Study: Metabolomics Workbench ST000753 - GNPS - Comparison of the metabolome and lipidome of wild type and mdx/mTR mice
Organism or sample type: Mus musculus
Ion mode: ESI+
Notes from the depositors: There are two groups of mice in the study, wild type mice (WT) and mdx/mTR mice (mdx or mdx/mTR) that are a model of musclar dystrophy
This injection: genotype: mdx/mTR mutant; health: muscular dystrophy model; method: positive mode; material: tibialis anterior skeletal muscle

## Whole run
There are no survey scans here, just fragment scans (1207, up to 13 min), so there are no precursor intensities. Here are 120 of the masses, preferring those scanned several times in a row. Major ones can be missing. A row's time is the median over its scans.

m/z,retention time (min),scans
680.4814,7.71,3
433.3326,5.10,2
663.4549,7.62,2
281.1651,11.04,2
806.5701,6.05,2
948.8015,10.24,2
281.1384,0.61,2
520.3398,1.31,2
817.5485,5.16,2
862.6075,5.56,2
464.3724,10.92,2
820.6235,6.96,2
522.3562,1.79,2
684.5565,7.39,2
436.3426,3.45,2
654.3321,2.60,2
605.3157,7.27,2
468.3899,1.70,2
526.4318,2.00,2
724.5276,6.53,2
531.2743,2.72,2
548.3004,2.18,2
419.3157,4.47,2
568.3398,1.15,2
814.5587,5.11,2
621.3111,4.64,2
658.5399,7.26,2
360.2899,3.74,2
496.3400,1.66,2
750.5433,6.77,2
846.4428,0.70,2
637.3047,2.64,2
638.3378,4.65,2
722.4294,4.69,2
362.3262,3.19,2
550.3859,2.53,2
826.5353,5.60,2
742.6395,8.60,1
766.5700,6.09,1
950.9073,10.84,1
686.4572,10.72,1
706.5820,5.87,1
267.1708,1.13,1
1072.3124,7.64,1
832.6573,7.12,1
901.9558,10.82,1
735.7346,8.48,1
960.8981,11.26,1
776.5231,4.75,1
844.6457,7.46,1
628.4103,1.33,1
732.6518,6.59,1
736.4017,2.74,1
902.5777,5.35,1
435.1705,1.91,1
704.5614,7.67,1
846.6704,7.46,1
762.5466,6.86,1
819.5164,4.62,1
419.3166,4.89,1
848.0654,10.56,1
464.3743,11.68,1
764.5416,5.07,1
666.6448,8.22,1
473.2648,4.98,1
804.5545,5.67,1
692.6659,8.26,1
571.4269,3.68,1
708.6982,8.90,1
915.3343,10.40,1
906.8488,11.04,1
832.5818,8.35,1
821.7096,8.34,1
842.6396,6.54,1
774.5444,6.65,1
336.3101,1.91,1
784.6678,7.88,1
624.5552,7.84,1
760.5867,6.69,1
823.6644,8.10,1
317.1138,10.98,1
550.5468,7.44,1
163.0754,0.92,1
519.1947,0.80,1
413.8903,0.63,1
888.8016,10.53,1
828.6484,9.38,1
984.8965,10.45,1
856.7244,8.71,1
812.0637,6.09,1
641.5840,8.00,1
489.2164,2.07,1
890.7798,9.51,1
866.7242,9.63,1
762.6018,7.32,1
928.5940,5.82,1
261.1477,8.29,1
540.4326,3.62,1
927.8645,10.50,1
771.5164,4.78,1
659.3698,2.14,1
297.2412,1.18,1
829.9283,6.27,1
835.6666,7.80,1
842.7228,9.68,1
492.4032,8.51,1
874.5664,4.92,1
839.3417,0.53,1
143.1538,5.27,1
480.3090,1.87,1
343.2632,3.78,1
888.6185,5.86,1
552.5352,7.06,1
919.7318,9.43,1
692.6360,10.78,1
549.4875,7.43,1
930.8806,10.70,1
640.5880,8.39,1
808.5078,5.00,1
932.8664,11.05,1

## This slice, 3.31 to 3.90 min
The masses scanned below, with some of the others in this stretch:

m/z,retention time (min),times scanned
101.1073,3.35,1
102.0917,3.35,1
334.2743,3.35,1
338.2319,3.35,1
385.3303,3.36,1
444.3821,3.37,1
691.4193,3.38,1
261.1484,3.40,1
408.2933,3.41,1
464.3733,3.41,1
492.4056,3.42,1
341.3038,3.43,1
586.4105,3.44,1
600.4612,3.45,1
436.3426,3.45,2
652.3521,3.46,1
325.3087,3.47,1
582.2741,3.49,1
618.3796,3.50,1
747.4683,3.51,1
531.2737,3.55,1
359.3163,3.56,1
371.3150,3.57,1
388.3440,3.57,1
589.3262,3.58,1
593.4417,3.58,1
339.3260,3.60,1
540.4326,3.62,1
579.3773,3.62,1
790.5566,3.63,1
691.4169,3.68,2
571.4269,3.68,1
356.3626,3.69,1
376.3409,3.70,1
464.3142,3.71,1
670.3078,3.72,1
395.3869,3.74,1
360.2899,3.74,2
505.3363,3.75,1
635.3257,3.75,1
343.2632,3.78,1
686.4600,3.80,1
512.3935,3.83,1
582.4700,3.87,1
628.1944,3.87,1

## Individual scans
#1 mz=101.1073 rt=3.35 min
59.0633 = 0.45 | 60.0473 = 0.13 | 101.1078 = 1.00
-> Likely formula C5H12N2 ([M+H]+, ion C5H13N2+).

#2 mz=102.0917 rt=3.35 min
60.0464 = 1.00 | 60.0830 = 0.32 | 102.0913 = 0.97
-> Ion formula probably C5H12NO+.

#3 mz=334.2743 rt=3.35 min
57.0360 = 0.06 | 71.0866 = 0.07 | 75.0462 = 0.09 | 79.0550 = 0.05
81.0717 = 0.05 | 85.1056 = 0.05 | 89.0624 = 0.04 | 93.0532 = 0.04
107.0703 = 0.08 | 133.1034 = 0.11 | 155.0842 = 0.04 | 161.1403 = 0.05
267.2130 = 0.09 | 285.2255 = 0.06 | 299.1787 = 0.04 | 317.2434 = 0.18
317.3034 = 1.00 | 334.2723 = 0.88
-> Ion formula probably C21H36NO2+.

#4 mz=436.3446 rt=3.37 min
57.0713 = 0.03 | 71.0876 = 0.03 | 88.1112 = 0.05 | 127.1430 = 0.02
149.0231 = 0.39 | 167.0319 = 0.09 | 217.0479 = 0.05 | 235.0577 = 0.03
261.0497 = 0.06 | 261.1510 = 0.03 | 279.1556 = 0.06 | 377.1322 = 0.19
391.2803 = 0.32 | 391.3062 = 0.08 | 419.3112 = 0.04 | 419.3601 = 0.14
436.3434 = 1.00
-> The ion is C26H46NO4+. A better scan would help confirm this.

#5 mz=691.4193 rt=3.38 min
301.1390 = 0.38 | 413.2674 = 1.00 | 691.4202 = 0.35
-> Ion formula probably C40H60NaO8+. (p = 0.64).
Annotated peaks:
- 301.1390 C16H22NaO4+
- 691.4202 C40H60NaO8+ precursor

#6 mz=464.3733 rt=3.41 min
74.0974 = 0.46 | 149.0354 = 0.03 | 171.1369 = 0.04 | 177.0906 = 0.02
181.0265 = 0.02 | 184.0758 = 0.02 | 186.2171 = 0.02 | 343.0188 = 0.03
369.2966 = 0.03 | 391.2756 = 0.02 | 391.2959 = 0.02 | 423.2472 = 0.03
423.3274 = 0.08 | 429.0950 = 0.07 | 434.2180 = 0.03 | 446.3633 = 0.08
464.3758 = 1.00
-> Ion formula probably C28H50NO4+. A better scan would help confirm this. (p = 0.67).
Annotated peaks:
- 74.0974 C4H12N+
- 171.1369 C10H19O2+
- 177.0906 C11H13O2+
- 184.0758 C12H10NO+
- 446.3633 C28H48NO3+
- 464.3758 C28H50NO4+ precursor

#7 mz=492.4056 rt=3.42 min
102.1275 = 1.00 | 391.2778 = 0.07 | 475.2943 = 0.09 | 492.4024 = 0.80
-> Ion formula probably C30H54NO4+. A better scan would help confirm this. (p = 0.74).
Annotated peaks:
- 102.1275 C6H16N+
- 492.4024 C30H54NO4+ precursor

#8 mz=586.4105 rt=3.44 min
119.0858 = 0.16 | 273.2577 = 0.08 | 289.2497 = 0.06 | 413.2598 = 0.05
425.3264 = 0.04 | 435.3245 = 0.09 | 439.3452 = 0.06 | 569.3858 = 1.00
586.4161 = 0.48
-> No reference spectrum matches. No formula scored well. Fragments with one fitting formula: 119.0858 C9H11+.

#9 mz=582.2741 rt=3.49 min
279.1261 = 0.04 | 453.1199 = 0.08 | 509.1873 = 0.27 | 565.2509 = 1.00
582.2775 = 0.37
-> Ion formula probably C29H46NO7P2+. (p = 0.59).
Annotated peaks:
- 279.1261 C12H25O3P2+
- 453.1199 C21H27O7P2+
- 509.1873 C25H35O7P2+
- 565.2509 C29H43O7P2+
- 582.2775 C29H46NO7P2+ precursor

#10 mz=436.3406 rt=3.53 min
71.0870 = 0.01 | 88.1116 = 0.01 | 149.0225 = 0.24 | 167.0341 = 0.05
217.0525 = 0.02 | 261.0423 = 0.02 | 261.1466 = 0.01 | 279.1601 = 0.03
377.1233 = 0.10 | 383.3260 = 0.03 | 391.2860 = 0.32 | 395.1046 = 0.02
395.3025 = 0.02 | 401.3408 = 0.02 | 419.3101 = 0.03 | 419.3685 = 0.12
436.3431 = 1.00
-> Ion formula probably C26H46NO4+. A better scan would help confirm this. (p = 0.71).
Annotated peaks:
- 149.0225 C8H5O3+
- 167.0341 C8H7O4+
- 279.1601 C16H23O4+
- 391.2860 C24H39O4+
- 436.3431 C26H46NO4+ precursor

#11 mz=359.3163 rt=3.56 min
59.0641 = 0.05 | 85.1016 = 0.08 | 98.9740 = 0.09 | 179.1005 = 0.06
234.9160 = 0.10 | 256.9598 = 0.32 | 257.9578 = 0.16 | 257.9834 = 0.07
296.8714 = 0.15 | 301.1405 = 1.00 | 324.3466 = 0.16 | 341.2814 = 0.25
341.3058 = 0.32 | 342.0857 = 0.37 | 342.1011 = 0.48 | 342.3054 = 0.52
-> Ion formula probably C21H43O4+.

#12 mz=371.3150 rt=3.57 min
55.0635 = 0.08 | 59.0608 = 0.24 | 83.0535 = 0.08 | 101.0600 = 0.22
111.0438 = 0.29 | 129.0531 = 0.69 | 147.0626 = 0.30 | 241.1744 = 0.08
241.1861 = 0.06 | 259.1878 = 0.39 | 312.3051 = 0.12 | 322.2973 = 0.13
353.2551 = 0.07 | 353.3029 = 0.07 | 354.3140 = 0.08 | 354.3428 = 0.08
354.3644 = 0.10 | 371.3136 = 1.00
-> Ion formula probably C22H43O4+. A better scan would help confirm this.

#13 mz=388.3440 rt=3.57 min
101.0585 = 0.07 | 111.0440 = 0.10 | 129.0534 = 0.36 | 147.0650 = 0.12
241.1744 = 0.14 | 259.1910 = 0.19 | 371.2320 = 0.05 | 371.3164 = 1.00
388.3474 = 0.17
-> [M+NH4]+ of C22H42O4, probably Di(2-ethylhexyl) adipate, CCCCC(CC)COC(=O)CCCCC(=O)OCC(CC)CCCC. (p = 0.84). Class: Fatty Acyls.
Annotated peaks:
- 111.0440 C6H7O2+
- 147.0650 C6H11O4+
- 259.1910 C14H27O4+
- 371.3164 C22H43O4+
Chance of each structure for C22H42O4 [M+NH4]+:
- Di(2-ethylhexyl) adipate, CCCCC(CC)COC(=O)CCCCC(=O)OCC(CC)CCCC (84%)
- Dioctyl adipate, CCCCCCCCOC(=O)CCCCC(=O)OCCCCCCCC (7%)
- something else (9%)

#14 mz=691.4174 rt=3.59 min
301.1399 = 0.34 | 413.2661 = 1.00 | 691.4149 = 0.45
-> Ion formula probably C40H60NaO8+. (p = 0.88).
Annotated peaks:
- 301.1399 C16H22NaO4+
- 691.4149 C40H60NaO8+ precursor

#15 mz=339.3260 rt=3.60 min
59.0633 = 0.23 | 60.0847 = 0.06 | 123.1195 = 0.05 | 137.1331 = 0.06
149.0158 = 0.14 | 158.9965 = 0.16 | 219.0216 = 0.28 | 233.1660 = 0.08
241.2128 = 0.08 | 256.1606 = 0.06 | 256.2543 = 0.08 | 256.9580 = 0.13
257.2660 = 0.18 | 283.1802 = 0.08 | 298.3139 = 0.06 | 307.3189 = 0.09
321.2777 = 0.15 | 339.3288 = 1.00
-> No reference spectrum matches. No formula scored well. Fragments with one fitting formula: 137.1331 C10H17+.

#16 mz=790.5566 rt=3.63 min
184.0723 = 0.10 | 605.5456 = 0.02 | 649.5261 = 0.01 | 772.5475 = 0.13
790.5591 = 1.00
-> Ion formula probably C42H81NO10P+. (p = 0.63). Class: Glycerophospholipids.
Annotated peaks:
- 184.0723 C5H15NO4P+
- 772.5475 C42H79NO9P+
- 790.5591 C42H81NO10P+ precursor

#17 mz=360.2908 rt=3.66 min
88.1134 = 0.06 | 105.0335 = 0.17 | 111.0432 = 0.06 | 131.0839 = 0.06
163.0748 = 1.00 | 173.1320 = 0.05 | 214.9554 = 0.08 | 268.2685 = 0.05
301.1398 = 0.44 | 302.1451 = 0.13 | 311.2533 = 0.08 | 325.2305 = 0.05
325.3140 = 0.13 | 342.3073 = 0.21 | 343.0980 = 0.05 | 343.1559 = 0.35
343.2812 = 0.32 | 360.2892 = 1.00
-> Ion formula probably C23H38NO2+.

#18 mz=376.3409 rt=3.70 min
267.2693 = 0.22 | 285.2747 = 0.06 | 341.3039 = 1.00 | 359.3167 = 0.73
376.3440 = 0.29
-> Likely formula C21H42O4 ([M+NH4]+, ion C21H46NO4+). (p = 1.00). Class: Glycerolipids.
Annotated peaks:
- 267.2693 C18H35O+
- 341.3039 C21H41O3+
- 359.3167 C21H43O4+
- 376.3440 C21H46NO4+ precursor

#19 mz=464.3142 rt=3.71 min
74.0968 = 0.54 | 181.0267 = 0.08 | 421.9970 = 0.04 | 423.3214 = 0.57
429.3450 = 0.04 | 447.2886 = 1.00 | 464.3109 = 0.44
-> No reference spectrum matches. No formula scored well. Losses from the precursor: NH3 to 447.2886. Fragments with one fitting formula: 74.0968 C4H12N+.

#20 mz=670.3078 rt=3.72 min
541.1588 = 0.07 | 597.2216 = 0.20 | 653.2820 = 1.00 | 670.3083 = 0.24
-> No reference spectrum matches. No formula scored well. Losses from the precursor: NH3 to 653.2820.

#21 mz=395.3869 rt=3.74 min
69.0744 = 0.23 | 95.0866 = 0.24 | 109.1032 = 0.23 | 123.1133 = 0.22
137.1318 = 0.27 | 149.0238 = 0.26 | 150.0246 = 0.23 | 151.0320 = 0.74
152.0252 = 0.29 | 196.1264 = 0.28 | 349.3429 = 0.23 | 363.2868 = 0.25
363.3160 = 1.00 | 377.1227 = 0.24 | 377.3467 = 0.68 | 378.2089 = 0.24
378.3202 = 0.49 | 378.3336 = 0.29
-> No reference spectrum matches. No formula scored well. Losses from the precursor: C2H6O to 349.3429. Fragments with one fitting formula: 137.1318 C10H17+.

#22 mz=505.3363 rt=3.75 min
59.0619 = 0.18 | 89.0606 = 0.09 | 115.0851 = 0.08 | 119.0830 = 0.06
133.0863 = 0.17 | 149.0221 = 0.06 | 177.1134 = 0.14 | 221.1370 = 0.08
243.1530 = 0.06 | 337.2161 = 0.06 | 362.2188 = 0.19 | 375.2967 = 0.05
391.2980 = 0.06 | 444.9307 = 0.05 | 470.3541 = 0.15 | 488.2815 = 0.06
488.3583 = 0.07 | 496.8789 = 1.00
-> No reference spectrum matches. No formula scored well. Fragments with one fitting formula: 133.0863 C6H13O3+, 89.0606 C4H9O2+.

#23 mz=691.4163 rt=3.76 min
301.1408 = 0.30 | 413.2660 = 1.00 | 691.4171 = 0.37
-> Ion formula probably C40H60NaO8+. A better scan would help confirm this. (p = 0.83).
Annotated peaks:
- 301.1408 C16H22NaO4+
- 691.4171 C40H60NaO8+ precursor

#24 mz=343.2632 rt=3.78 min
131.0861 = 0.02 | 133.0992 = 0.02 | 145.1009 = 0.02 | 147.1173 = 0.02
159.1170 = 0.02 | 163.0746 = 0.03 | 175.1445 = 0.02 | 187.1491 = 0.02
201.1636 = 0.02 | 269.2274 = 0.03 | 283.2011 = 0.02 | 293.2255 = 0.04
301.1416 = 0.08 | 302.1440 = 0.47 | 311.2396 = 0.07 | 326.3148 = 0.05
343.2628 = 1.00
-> Ion formula probably C23H35O2+. This ion alone may not settle the call.

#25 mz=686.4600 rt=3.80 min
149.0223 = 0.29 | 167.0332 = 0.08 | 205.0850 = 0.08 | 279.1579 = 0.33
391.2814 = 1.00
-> Ion formula probably C40H64NO8+. This ion alone may not settle the call.

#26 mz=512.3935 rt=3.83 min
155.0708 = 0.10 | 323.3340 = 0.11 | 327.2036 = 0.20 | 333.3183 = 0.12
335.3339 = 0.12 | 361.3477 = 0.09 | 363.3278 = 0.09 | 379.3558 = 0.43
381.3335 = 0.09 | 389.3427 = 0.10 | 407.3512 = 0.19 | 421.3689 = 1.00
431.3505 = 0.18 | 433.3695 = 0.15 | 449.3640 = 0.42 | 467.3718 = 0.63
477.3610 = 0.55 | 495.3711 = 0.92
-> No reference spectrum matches. No formula scored well. Losses from the precursor: CH3NO to 467.3718. Fragments with one fitting formula: 155.0708 C8H11O3+.

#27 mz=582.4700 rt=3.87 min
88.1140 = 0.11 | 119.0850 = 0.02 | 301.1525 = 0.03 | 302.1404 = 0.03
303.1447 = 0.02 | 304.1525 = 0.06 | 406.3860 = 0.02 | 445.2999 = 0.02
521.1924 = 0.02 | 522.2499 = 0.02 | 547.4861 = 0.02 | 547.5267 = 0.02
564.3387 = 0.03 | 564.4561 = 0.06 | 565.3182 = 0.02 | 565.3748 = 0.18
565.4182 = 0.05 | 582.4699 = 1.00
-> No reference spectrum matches. No formula scored well. Losses from the precursor: H2O to 564.4561. Fragments with one fitting formula: 119.0850 C9H11+.

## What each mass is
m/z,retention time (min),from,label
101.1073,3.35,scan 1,probably C5H12N2 [M+H]+
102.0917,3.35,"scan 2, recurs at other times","tentatively C5H12NO+ (perhaps background, or a peak's tail)"
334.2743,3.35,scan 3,tentatively C21H36NO2+
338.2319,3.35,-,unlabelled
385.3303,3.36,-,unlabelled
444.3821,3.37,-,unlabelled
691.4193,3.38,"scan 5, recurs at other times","tentatively C40H60NaO8+ (perhaps background, or a peak's tail)"
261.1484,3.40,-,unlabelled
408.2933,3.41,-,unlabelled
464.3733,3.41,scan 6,tentatively C28H50NO4+
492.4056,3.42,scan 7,tentatively C30H54NO4+
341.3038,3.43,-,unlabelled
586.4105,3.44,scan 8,unlabelled
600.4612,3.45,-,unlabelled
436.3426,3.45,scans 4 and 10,probably C26H46NO4+
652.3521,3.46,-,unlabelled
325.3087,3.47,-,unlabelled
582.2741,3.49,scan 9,tentatively C29H46NO7P2+
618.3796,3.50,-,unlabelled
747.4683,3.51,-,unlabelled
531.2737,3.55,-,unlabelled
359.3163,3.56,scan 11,tentatively C21H43O4+
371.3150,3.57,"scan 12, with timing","probably [M+H]+ of the molecule that gives 388.3440 (likely Di(2-ethylhexyl) adipate), usually a lab contaminant"
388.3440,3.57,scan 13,"likely Di(2-ethylhexyl) adipate, C22H42O4 [M+NH4]+, usually a lab contaminant"
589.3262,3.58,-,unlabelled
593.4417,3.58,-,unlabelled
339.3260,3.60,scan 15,unlabelled
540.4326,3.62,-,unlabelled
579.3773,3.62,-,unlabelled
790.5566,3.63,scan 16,tentatively C42H81NO10P+
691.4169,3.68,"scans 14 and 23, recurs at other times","tentatively C40H60NaO8+ (perhaps background, or a peak's tail)"
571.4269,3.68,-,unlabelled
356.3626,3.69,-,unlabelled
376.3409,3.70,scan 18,probably C21H42O4 [M+NH4]+
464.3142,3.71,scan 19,unlabelled
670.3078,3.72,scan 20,unlabelled
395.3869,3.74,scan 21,unlabelled
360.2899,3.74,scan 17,tentatively C23H38NO2+
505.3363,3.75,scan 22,unlabelled
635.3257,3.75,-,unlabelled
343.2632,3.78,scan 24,tentatively C23H35O2+
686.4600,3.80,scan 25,tentatively C40H64NO8+
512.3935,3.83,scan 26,unlabelled
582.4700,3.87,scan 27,unlabelled
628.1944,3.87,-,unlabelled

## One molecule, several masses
- At 3.57 min, 2 masses probably come from one molecule, likely Di(2-ethylhexyl) adipate (C22H42O4), usually a lab contaminant: 388.3440 [M+NH4]+ and 371.3150 [M+H]+.